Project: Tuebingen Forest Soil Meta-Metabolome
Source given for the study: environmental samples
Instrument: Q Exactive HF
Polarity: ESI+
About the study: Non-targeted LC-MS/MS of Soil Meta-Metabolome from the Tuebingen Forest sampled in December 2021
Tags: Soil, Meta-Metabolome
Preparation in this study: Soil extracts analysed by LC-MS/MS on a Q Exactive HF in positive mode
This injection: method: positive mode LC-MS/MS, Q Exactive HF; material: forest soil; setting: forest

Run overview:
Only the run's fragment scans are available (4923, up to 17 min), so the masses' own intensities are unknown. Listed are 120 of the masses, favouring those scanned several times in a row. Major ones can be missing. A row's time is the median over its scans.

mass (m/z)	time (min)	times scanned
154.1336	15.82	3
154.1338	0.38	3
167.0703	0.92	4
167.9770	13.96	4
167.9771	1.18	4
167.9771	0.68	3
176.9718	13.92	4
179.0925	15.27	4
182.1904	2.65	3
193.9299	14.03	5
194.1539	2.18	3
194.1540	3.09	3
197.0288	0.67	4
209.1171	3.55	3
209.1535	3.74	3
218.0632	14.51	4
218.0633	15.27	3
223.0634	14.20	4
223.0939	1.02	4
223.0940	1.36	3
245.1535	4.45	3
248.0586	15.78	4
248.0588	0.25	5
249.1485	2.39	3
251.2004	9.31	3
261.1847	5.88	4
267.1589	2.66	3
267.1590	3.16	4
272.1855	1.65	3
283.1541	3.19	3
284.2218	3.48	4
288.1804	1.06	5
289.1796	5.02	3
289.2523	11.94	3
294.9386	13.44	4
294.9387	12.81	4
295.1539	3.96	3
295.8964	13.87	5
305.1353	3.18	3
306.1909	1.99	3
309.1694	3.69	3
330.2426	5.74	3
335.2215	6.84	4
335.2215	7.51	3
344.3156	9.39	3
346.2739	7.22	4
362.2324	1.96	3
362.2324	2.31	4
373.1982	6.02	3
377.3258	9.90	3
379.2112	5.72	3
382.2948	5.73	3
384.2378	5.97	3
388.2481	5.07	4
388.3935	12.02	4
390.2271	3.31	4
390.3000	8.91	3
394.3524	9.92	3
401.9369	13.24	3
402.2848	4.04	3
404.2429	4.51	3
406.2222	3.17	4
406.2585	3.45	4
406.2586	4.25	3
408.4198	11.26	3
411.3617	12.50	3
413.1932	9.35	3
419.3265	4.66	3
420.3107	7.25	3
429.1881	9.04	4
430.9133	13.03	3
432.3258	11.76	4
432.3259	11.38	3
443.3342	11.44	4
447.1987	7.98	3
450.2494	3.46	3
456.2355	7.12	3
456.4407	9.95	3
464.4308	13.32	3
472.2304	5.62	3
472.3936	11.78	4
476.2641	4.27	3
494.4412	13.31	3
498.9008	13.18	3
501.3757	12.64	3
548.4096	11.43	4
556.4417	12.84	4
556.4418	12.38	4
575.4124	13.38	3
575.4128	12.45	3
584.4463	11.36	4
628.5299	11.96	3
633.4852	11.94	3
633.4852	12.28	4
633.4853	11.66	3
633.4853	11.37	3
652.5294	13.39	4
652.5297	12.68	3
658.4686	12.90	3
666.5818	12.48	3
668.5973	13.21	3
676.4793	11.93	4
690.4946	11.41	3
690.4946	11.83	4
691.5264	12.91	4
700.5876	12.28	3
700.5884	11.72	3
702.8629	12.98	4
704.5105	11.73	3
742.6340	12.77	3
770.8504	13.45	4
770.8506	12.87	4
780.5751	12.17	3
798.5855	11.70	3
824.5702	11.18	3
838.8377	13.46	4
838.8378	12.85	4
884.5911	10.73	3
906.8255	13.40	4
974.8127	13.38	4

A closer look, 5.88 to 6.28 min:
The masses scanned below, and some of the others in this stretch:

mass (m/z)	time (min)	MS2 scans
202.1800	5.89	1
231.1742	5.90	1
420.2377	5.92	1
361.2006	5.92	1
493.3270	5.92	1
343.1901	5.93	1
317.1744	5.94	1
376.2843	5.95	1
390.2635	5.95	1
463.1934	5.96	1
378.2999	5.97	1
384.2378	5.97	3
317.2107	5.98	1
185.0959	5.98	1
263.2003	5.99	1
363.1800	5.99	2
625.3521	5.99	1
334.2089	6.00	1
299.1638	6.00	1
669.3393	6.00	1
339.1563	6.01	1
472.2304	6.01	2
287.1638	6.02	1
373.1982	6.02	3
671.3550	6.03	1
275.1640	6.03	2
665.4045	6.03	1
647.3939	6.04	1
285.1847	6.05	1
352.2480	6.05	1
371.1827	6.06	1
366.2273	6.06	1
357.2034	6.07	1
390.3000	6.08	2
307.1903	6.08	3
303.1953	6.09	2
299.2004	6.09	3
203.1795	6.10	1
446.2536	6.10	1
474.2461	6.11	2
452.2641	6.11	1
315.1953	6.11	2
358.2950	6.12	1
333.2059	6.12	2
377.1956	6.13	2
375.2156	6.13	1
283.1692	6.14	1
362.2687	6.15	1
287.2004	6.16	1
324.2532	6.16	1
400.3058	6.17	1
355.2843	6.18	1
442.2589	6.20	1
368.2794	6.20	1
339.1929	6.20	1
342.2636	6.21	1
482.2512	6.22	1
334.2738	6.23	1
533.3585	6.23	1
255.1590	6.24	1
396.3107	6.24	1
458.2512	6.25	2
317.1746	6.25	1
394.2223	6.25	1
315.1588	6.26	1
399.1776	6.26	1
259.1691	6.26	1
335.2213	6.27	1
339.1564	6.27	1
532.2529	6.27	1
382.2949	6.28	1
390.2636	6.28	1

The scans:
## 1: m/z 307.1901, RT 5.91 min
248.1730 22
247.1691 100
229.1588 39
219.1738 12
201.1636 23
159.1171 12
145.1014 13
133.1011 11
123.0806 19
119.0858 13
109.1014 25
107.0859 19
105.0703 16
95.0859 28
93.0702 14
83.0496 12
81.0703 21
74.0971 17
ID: C18H27O4+; most likely C18H26O4 as [M+H]+. No structure assigned. Confidence 0.93.
Ranked candidates for C18H26O4 [M+H]+:
- 14% CC(=O)OC1C(=O)C2(C)C(C)=CCCC2C(C)(CC=O)C1C
- 4% CC(=O)OC1CC2(C)OC3C=C(C)CCC3(C)C1(C)C21CO1
- 4% CC(=O)OC1CCC2(C)C3(C)CCC(C)=CC3OC1C21CO1
- 3% CC(=O)OCC1=CCC(C)(C)C(=O)C(C)CC(C)=CC(=O)C1
- 3% CC(=O)OC1CCC2(C)C3=CC(=O)OC3(C)CCC2C1(C)C
- 72% other
Peak assignments:
- 81.0703: C6H9+
- 83.0496: C5H7O+
- 93.0702: C7H9+
- 95.0859: C7H11+
- 105.0703: C8H9+
- 107.0859: C8H11+
- 109.1014: C8H13+
- 119.0858: C9H11+
- 123.0806: C8H11O+
- 201.1636: C15H21+
- 219.1738: C15H23O+ (C3H4O3 lost)
- 229.1588: C16H21O+ (C2H6O3 lost)
- 247.1691: C16H23O2+ (C2H4O2 lost)

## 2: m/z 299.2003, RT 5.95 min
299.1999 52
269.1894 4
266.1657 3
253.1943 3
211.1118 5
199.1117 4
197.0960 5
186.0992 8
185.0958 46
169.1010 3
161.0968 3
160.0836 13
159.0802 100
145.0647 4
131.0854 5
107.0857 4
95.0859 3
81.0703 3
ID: Ion formula C20H27O2+; adduct and structure open. Confidence 1.00.
Peak assignments:
- 159.0802: C11H11O+
- 185.0958: C13H13O+
- 197.0960: C14H13O+
- 211.1118: C15H15O+ (C5H12O lost)
- 299.1999: precursor

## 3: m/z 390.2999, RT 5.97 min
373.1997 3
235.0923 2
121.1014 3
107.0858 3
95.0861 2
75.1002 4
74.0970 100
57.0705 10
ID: Ion formula C24H40NO3+; adduct and structure open. Confidence 0.99.
Peak assignments:
- 57.0705: C4H9+
- 74.0970: C4H12N+

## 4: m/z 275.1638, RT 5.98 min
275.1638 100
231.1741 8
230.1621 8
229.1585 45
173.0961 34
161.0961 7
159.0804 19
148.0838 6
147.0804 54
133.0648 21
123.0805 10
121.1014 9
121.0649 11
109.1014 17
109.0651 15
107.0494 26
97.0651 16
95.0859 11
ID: C17H23O3+; most likely C17H22O3 as [M+H]+. No structure assigned. Confidence 0.98. Class: Prenol lipids.
Ranked candidates for C17H22O3 [M+H]+:
- 30% Podocarpic acid, CC1(C(=O)O)CCCC2(C)c3cc(O)ccc3CCC12
- 3% CC1(C(=O)O)CCCC2(C)C3C=CC(=O)C=C3CCC12 (in silico)
- 67% other
Peak assignments:
- 95.0859: C7H11+
- 97.0651: C6H9O+
- 107.0494: C7H7O+
- 109.0651: C7H9O+
- 109.1014: C8H13+
- 121.0649: C8H9O+
- 123.0805: C8H11O+
- 133.0648: C9H9O+
- 159.0804: C11H11O+
- 161.0961: C11H13O+
- 173.0961: C12H13O+
- 229.1585: C16H21O+ (CH2O2 lost)
- 231.1741: C16H23O+ (CO2 lost)
- 275.1638: precursor

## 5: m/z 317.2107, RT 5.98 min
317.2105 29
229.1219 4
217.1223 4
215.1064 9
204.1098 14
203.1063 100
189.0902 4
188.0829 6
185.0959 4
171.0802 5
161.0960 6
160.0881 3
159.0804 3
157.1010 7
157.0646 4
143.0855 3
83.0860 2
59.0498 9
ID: C20H29O3+; most likely C20H28O3 as [M+H]+. No structure assigned. Confidence 0.78.
Ranked candidates for C20H28O3 [M+H]+:
- 23% CC(C)(O)c1ccc2c(c1)CCC1C(C)(C(=O)O)CCCC21C
- 14% 15,18-Dihydroxyabieta-8,11,13-trien-7-one, CC(C)(O)c1ccc2c(c1)C(=O)CC1C(C)(CO)CCCC21C
- 63% other
Peak assignments:
- 59.0498: C3H7O+
- 157.0646: C11H9O+
- 161.0960: C11H13O+
- 171.0802: C12H11O+
- 185.0959: C13H13O+
- 203.1063: C13H15O2+
- 215.1064: C14H15O2+
- 217.1223: C14H17O2+
- 317.2105: precursor

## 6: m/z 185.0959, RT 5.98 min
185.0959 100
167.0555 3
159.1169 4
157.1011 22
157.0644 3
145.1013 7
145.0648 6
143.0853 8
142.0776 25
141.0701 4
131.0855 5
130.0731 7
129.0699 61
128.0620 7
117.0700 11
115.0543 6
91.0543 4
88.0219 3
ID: Ion formula C13H13O+; adduct and structure open. Confidence 1.00.
Peak assignments:
- 91.0543: C7H7+ (C6H6O lost)
- 115.0543: C9H7+ (C4H6O lost)
- 117.0700: C9H9+ (C4H4O lost)
- 128.0620: C10H8+•
- 129.0699: C10H9+ (C3H4O lost)
- 141.0701: C11H9+ (C2H4O lost)
- 142.0776: C11H10+•
- 143.0853: C11H11+ (C2H2O lost)
- 145.0648: C10H9O+ (C3H4 lost)
- 157.0644: C11H9O+ (C2H4 lost)
- 185.0959: precursor

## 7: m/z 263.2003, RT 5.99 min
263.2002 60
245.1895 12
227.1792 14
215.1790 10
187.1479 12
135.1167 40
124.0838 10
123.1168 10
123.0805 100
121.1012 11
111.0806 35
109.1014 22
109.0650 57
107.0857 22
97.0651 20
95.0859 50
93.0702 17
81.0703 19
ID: Ion formula C17H27O2+; adduct and structure open. Confidence 1.00.
Peak assignments:
- 81.0703: C6H9+
- 93.0702: C7H9+
- 95.0859: C7H11+
- 97.0651: C6H9O+
- 107.0857: C8H11+
- 109.0650: C7H9O+
- 109.1014: C8H13+
- 111.0806: C7H11O+
- 123.0805: C8H11O+
- 187.1479: C14H19+ (C3H8O2 lost)
- 215.1790: C16H23+ (CH4O2 lost)
- 227.1792: C17H23+ (2 H2O lost)
- 245.1895: C17H25O+ (H2O lost)
- 263.2002: precursor

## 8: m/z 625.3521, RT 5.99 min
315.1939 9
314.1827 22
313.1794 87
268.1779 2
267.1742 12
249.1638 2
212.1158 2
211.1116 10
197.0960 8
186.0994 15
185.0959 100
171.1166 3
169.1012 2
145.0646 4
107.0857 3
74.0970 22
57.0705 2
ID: Ion formula C40H49O6+; adduct and structure open. Confidence 0.97.
Peak assignments:
- 185.0959: C13H13O+
- 197.0960: C14H13O+
- 211.1116: C15H15O+
- 267.1742: C19H23O+
- 313.1794: C20H25O3+

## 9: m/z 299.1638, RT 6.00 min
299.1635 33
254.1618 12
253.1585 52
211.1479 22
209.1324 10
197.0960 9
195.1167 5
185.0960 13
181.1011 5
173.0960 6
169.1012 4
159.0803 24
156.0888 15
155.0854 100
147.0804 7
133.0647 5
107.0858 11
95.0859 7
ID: Ion formula C19H23O3+; adduct and structure open. Confidence 1.00.
Peak assignments:
- 95.0859: C7H11+
- 107.0858: C8H11+
- 133.0647: C9H9O+
- 155.0854: C12H11+
- 159.0803: C11H11O+
- 169.1012: C13H13+
- 173.0960: C12H13O+
- 181.1011: C14H13+
- 185.0960: C13H13O+
- 195.1167: C15H15+
- 197.0960: C14H13O+
- 209.1324: C16H17+ (C3H6O3 lost)
- 211.1479: C16H19+ (C3H4O3 lost)
- 253.1585: C18H21O+ (CH2O2 lost)
- 299.1635: precursor

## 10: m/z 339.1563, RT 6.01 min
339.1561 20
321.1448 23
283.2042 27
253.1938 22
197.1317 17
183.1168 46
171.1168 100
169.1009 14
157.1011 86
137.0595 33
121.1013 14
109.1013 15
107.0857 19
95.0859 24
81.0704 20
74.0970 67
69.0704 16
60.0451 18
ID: C19H24NaO4+; most likely C19H24O4 as [M+Na]+. No structure assigned. This ion alone may not settle the call. Confidence 0.92.
Peak assignments:
- 69.0704: C5H9+
- 81.0704: C6H9+
- 95.0859: C7H11+
- 107.0857: C8H11+
- 109.1013: C8H13+
- 137.0595: C8H9O2+
- 169.1009: C13H13+
- 183.1168: C14H15+
- 339.1561: precursor

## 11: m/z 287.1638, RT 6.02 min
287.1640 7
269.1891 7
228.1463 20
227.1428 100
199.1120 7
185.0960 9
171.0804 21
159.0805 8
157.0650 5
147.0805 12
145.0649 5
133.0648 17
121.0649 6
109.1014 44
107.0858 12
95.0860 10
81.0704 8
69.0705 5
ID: Ion formula C18H23O3+; adduct and structure open. Confidence 1.00.
Peak assignments:
- 69.0705: C5H9+
- 81.0704: C6H9+
- 95.0860: C7H11+
- 107.0858: C8H11+
- 109.1014: C8H13+
- 121.0649: C8H9O+
- 133.0648: C9H9O+
- 145.0649: C10H9O+
- 157.0650: C11H9O+
- 159.0805: C11H11O+
- 171.0804: C12H11O+
- 185.0960: C13H13O+
- 199.1120: C14H15O+ (C4H8O2 lost)
- 227.1428: C16H19O+ (C2H4O2 lost)
- 287.1640: precursor

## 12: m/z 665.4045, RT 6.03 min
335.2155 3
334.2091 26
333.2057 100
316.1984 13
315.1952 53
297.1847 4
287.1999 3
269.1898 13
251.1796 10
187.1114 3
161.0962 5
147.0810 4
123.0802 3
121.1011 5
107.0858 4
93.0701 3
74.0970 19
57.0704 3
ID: Ion formula C40H57O8+; adduct and structure open. Confidence 0.99. Class: Prenol lipids.
Peak assignments:
- 161.0962: C11H13O+
- 251.1796: C19H23+
- 269.1898: C19H25O+
- 315.1952: C20H27O3+
- 333.2057: C20H29O4+

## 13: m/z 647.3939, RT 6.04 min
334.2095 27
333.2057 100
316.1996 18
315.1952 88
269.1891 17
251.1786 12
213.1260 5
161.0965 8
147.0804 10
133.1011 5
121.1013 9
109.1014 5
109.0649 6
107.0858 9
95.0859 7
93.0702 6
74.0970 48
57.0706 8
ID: Ion formula C40H55O7+; adduct and structure open. This ion alone may not settle the call. Confidence 0.96.
Peak assignments:
- 57.0706: C4H9+
- 93.0702: C7H9+
- 95.0859: C7H11+
- 107.0858: C8H11+
- 109.0649: C7H9O+
- 109.1014: C8H13+
- 161.0965: C11H13O+
- 315.1952: C20H27O3+
- 333.2057: C20H29O4+

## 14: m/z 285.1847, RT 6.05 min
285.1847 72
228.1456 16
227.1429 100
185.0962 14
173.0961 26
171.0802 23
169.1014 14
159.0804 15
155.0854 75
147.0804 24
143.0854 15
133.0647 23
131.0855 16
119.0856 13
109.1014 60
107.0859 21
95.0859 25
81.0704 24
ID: Ion formula C19H25O2+; adduct and structure open. Confidence 1.00.
Peak assignments:
- 81.0704: C6H9+
- 95.0859: C7H11+
- 107.0859: C8H11+
- 109.1014: C8H13+
- 119.0856: C9H11+
- 133.0647: C9H9O+
- 143.0854: C11H11+
- 155.0854: C12H11+
- 159.0804: C11H11O+
- 169.1014: C13H13+
- 171.0802: C12H11O+
- 173.0961: C12H13O+
- 185.0962: C13H13O+
- 227.1429: C16H19O+ (C3H6O lost)
- 285.1847: precursor

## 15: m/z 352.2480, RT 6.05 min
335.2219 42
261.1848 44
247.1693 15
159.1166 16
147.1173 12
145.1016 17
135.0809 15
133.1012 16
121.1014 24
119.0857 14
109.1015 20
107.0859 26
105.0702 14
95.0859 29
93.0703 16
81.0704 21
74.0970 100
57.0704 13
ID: Ion formula C20H34NO4+; adduct and structure open. Confidence 1.00.
Peak assignments:
- 57.0704: C4H9+
- 81.0704: C6H9+
- 93.0703: C7H9+
- 95.0859: C7H11+
- 105.0702: C8H9+
- 107.0859: C8H11+
- 109.1015: C8H13+
- 119.0857: C9H11+
- 135.0809: C9H11O+
- 247.1693: C16H23O2+
- 261.1848: C17H25O2+ (C3H9NO2 lost)
- 335.2219: C20H31O4+ (NH3 lost)

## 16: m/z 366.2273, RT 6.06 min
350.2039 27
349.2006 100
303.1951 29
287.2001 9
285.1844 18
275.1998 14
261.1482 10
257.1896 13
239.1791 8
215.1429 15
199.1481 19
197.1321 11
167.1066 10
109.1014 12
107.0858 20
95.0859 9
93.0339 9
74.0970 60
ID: Ion formula C20H32NO5+; adduct and structure open. Confidence 1.00.
Peak assignments:
- 93.0339: C6H5O+
- 95.0859: C7H11+
- 107.0858: C8H11+
- 109.1014: C8H13+
- 167.1066: C10H15O2+
- 197.1321: C15H17+
- 199.1481: C15H19+
- 215.1429: C15H19O+
- 239.1791: C18H23+
- 257.1896: C18H25O+
- 261.1482: C16H21O3+
- 287.2001: C19H27O2+ (CH5NO3 lost)
- 303.1951: C19H27O3+ (CH5NO2 lost)
- 349.2006: C20H29O5+ (NH3 lost)

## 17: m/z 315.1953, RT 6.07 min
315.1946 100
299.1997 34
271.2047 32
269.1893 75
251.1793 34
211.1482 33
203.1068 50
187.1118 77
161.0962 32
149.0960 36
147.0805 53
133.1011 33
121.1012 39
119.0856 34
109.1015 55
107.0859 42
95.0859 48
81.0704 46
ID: Ion formula C20H27O3+; adduct and structure open. Confidence 0.99.
Ranked candidates:
- 7% CC(C)(O)c1ccc2c(c1)C(O)CC1C(C)(C(=O)O)CCCC21C as [M+H-H2O]+
- 5% CC(C)c1ccc2c(c1)C(OO)CC1C(C)(C(=O)O)CCCC21C as [M+H-H2O]+
- 5% CC(C)c1ccc2c(c1)C(=O)CC1C(C)(C(=O)O)CCCC21C as [M+H]+
- 83% other
Peak assignments:
- 81.0704: C6H9+
- 95.0859: C7H11+
- 107.0859: C8H11+
- 109.1015: C8H13+
- 119.0856: C9H11+
- 149.0960: C10H13O+
- 161.0962: C11H13O+
- 187.1118: C13H15O+
- 203.1068: C13H15O2+
- 211.1482: C16H19+
- 251.1793: C19H23+ (CH2O2 + H2O lost)
- 315.1946: precursor

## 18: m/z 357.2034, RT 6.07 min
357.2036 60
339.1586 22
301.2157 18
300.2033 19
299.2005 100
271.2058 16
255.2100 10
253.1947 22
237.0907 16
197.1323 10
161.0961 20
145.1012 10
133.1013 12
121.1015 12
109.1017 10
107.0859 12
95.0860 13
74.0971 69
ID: C20H30NaO4+; most likely C20H30O4 as [M+Na]+. No structure assigned. Confidence 0.93.
Peak assignments:
- 95.0860: C7H11+
- 107.0859: C8H11+
- 109.1017: C8H13+
- 161.0961: C11H13O+
- 197.1323: C15H17+
- 253.1947: C19H25+
- 271.2058: C19H27O+ (CH3NaO3 lost)
- 299.2005: C20H27O2+
- 357.2036: precursor

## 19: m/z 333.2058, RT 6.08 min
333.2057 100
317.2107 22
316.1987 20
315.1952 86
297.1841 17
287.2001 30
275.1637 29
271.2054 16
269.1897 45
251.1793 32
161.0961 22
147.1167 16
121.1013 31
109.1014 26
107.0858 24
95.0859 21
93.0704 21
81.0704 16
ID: Ion formula C20H29O4+; adduct and structure open. Confidence 1.00.
Peak assignments:
- 81.0704: C6H9+
- 93.0704: C7H9+
- 95.0859: C7H11+
- 107.0858: C8H11+
- 109.1014: C8H13+
- 161.0961: C11H13O+
- 251.1793: C19H23+
- 269.1897: C19H25O+ (CH2O2 + H2O lost)
- 271.2054: C19H27O+ (CH2O3 lost)
- 275.1637: C17H23O3+ (C3H6O lost)
- 287.2001: C19H27O2+ (CH2O2 lost)
- 315.1952: C20H27O3+ (H2O lost)
- 333.2057: precursor

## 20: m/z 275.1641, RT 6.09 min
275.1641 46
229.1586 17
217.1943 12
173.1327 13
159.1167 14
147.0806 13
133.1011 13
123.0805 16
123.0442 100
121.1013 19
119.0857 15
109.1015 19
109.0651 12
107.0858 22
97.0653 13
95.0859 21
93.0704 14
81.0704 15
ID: Ion formula C17H23O3+; adduct and structure open. Confidence 0.99.
Peak assignments:
- 81.0704: C6H9+
- 93.0704: C7H9+
- 95.0859: C7H11+
- 97.0653: C6H9O+
- 107.0858: C8H11+
- 109.0651: C7H9O+
- 109.1015: C8H13+
- 119.0857: C9H11+
- 123.0442: C7H7O2+
- 123.0805: C8H11O+
- 229.1586: C16H21O+ (CH2O2 lost)
- 275.1641: precursor

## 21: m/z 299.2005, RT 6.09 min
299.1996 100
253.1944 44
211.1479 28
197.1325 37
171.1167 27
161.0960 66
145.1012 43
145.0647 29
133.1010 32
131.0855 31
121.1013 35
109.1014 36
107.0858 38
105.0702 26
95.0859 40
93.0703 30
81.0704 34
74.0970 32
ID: Ion formula C20H27O2+; adduct and structure open. Confidence 0.99.
Peak assignments:
- 81.0704: C6H9+
- 93.0703: C7H9+
- 95.0859: C7H11+
- 105.0702: C8H9+
- 107.0858: C8H11+
- 109.1014: C8H13+
- 145.0647: C10H9O+
- 161.0960: C11H13O+
- 197.1325: C15H17+
- 211.1479: C16H19+ (C4H8O2 lost)
- 299.1996: precursor

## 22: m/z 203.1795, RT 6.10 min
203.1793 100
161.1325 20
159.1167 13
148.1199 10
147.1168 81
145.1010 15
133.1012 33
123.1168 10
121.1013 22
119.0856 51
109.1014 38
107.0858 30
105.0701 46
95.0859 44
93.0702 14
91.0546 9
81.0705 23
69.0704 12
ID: Ion formula C15H23+; adduct and structure open. Confidence 1.00.
Peak assignments:
- 69.0704: C5H9+
- 81.0705: C6H9+
- 91.0546: C7H7+
- 93.0702: C7H9+
- 95.0859: C7H11+
- 105.0701: C8H9+ (C7H14 lost)
- 107.0858: C8H11+ (C7H12 lost)
- 109.1014: C8H13+ (C7H10 lost)
- 119.0856: C9H11+ (C6H12 lost)
- 161.1325: C12H17+ (C3H6 lost)
- 203.1793: precursor

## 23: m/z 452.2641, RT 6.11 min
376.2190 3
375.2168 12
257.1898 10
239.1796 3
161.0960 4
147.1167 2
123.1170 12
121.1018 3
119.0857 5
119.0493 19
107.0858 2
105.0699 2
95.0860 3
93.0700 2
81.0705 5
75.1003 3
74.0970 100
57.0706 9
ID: Ion formula probably C24H38NO7+. This ion alone may not settle the call. Confidence 0.61.
Peak assignments:
- 57.0706: C4H9+
- 74.0970: C4H12N+
- 81.0705: C6H9+
- 119.0493: C8H7O+
- 119.0857: C9H11+
- 161.0960: C11H13O+
- 257.1898: C18H25O+
- 375.2168: C22H31O5+ (C2H7NO2 lost)

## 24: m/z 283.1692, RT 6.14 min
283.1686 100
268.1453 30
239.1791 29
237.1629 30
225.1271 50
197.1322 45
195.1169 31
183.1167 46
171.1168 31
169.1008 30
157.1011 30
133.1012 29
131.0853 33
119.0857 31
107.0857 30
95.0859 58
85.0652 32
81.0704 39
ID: Ion formula probably C19H23O2+. May be an in-source fragment. Confidence 0.85.
Peak assignments:
- 81.0704: C6H9+
- 85.0652: C5H9O+
- 95.0859: C7H11+
- 107.0857: C8H11+
- 119.0857: C9H11+
- 169.1008: C13H13+
- 183.1167: C14H15+
- 195.1169: C15H15+ (C4H8O2 lost)
- 197.1322: C15H17+ (C4H6O2 lost)
- 225.1271: C16H17O+ (C3H6O lost)
- 239.1791: C18H23+ (CO2 lost)
- 268.1453: C18H20O2+•
- 283.1686: precursor

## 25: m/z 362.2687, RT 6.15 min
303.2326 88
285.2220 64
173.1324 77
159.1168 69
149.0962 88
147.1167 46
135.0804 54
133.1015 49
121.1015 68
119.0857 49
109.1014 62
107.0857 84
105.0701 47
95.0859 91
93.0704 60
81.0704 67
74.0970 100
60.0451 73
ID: Ion formula C22H36NO3+; adduct and structure open. Confidence 1.00.
Peak assignments:
- 60.0451: C2H6NO+
- 74.0970: C4H12N+
- 81.0704: C6H9+
- 93.0704: C7H9+
- 95.0859: C7H11+
- 105.0701: C8H9+
- 107.0857: C8H11+
- 109.1014: C8H13+
- 119.0857: C9H11+
- 135.0804: C9H11O+
- 149.0962: C10H13O+
- 285.2220: C20H29O+ (C2H7NO2 lost)
- 303.2326: C20H31O2+ (C2H5NO lost)

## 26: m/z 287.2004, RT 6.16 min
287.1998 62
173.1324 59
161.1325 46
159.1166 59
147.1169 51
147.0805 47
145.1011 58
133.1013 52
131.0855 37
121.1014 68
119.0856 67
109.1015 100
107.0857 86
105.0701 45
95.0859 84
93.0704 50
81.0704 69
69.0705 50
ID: Ion formula C19H27O2+; adduct and structure open. Confidence 1.00.
Peak assignments:
- 69.0705: C5H9+
- 81.0704: C6H9+
- 93.0704: C7H9+
- 95.0859: C7H11+
- 105.0701: C8H9+
- 107.0857: C8H11+
- 109.1015: C8H13+
- 119.0856: C9H11+
- 161.1325: C12H17+
- 287.1998: precursor

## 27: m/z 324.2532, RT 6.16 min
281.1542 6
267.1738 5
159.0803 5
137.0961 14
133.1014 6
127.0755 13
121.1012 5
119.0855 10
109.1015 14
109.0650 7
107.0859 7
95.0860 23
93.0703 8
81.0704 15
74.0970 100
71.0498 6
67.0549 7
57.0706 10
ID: Ion formula C19H34NO3+; adduct and structure open. Confidence 1.00.
Peak assignments:
- 57.0706: C4H9+
- 67.0549: C5H7+
- 71.0498: C4H7O+
- 81.0704: C6H9+
- 93.0703: C7H9+
- 95.0860: C7H11+
- 107.0859: C8H11+
- 109.0650: C7H9O+
- 109.1015: C8H13+
- 119.0855: C9H11+
- 127.0755: C7H11O2+
- 137.0961: C9H13O+
- 159.0803: C11H11O+

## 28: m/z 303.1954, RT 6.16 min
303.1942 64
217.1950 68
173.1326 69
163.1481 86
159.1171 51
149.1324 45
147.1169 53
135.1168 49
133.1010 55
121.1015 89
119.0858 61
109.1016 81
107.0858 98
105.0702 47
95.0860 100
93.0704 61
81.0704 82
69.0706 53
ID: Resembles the [M+H-2H2O]+ spectrum of a known compound (CC1CCC2(CO)C(C(=O)O)=CCCC2C1(C)CCC(CO)CCO, m/z 319.2268); the precursor differs by -CH4. Ion formula C19H27O3+. The formula is firmer than the structure.
Peak assignments:
- 69.0706: C5H9+
- 81.0704: C6H9+
- 93.0704: C7H9+
- 95.0860: C7H11+
- 105.0702: C8H9+
- 107.0858: C8H11+
- 109.1016: C8H13+
- 119.0858: C9H11+
- 149.1324: C11H17+
- 303.1942: precursor

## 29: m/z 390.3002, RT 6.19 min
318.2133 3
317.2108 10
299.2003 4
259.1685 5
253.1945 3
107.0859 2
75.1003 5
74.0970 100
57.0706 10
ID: Ion formula C24H40NO3+; adduct and structure open. Confidence 0.99.
Peak assignments:
- 57.0706: C4H9+
- 317.2108: C20H29O3+ (C4H11N lost)

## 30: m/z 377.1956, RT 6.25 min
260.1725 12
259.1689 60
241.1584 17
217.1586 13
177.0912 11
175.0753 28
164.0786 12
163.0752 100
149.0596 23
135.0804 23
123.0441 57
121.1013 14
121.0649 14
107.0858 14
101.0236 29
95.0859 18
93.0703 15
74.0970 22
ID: C21H29O6+; most likely C21H28O6 as [M+H]+. No structure assigned. Confidence 1.00.
Ranked candidates for C21H28O6 [M+H]+:
- 21% CC1(COC(=O)CCC(=O)O)CCCC2(C)C3CCC(=O)C=C3C(=O)CC12
- 79% other
Peak assignments:
- 93.0703: C7H9+
- 95.0859: C7H11+
- 101.0236: C4H5O3+
- 107.0858: C8H11+
- 121.0649: C8H9O+
- 123.0441: C7H7O2+
- 135.0804: C9H11O+
- 149.0596: C9H9O2+
- 163.0752: C10H11O2+
- 175.0753: C11H11O2+
- 177.0912: C11H13O2+
- 217.1586: C15H21O+
- 241.1584: C17H21O+
- 259.1689: C17H23O2+

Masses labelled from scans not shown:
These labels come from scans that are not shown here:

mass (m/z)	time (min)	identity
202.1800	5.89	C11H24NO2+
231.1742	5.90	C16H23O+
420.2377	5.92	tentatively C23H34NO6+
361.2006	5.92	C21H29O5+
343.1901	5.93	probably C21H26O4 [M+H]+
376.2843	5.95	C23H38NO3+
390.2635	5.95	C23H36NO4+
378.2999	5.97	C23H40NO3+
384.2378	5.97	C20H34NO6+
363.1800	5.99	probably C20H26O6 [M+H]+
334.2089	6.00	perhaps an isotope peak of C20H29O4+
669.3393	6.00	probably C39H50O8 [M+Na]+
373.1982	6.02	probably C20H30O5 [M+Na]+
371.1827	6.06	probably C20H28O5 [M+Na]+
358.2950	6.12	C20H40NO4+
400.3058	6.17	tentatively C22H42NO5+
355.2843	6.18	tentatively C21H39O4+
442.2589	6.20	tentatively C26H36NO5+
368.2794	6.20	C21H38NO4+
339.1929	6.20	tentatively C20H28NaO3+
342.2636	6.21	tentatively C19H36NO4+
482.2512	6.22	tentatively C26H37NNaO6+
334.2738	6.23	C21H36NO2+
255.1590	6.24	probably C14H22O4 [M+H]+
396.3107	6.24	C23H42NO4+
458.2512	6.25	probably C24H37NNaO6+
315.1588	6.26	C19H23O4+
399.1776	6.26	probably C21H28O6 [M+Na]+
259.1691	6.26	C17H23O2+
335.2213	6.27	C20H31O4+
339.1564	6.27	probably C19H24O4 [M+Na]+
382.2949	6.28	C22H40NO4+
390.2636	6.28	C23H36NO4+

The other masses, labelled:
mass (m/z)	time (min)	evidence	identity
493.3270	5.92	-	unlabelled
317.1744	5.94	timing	probably [M+H]+ of the molecule that gives 339.1563 (C19H24O4)
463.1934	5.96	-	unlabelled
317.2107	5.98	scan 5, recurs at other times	probably C20H28O3 [M+H]+ (perhaps background, or a peak's tail)
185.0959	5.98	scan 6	C13H13O+
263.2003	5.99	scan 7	C17H27O2+
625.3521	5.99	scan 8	C40H49O6+
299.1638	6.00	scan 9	C19H23O3+
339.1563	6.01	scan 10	probably C19H24O4 [M+Na]+
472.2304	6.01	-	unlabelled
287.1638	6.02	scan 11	C18H23O3+
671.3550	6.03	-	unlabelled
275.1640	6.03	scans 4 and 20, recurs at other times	probably C17H22O3 [M+H]+ (perhaps background, or a peak's tail)
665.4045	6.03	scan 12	C40H57O8+
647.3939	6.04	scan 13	probably C40H55O7+
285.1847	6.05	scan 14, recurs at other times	C19H25O2+ (perhaps background, or a peak's tail)
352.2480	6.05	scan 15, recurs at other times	C20H34NO4+ (perhaps background, or a peak's tail)
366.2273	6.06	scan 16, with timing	probably [M+NH4]+ of the molecule that gives 371.1827 (C20H28O5)
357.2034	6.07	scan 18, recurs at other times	probably C20H30O4 [M+Na]+ (perhaps background, or a peak's tail)
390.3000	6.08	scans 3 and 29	C24H40NO3+
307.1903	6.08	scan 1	probably C18H26O4 [M+H]+
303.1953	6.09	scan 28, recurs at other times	C19H27O3+ (perhaps background, or a peak's tail)
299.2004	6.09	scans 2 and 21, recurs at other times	C20H27O2+ (perhaps background, or a peak's tail)
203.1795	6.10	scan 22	C15H23+
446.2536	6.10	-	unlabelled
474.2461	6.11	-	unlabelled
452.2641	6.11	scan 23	tentatively C24H38NO7+
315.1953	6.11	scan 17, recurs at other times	C20H27O3+ (perhaps background, or a peak's tail)
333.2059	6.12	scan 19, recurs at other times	C20H29O4+ (perhaps background, or a peak's tail)
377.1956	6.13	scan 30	probably C21H28O6 [M+H]+
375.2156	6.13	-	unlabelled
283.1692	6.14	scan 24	tentatively C19H23O2+
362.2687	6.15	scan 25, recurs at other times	C22H36NO3+ (perhaps background, or a peak's tail)
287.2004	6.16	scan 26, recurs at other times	C19H27O2+ (perhaps background, or a peak's tail)
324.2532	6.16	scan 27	C19H34NO3+
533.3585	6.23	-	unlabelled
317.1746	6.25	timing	probably [M+H]+ of the molecule that gives 339.1564 (C19H24O4)
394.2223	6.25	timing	probably [M+NH4]+ of the molecule that gives 399.1776 (C21H28O6)
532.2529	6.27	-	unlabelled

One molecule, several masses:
- At 6.01 min, 2 masses probably come from one molecule, C19H24O4: 339.1563 [M+Na]+ and 317.1744 [M+H]+.
- At 6.06 min, 2 masses probably come from one molecule, C20H28O5: 371.1827 [M+Na]+ and 366.2273 [M+NH4]+.
- At 6.26 min, 2 masses probably come from one molecule, C21H28O6: 399.1776 [M+Na]+ and 394.2223 [M+NH4]+.
- At 6.27 min, 2 masses probably come from one molecule, C19H24O4: 339.1564 [M+Na]+ and 317.1746 [M+H]+.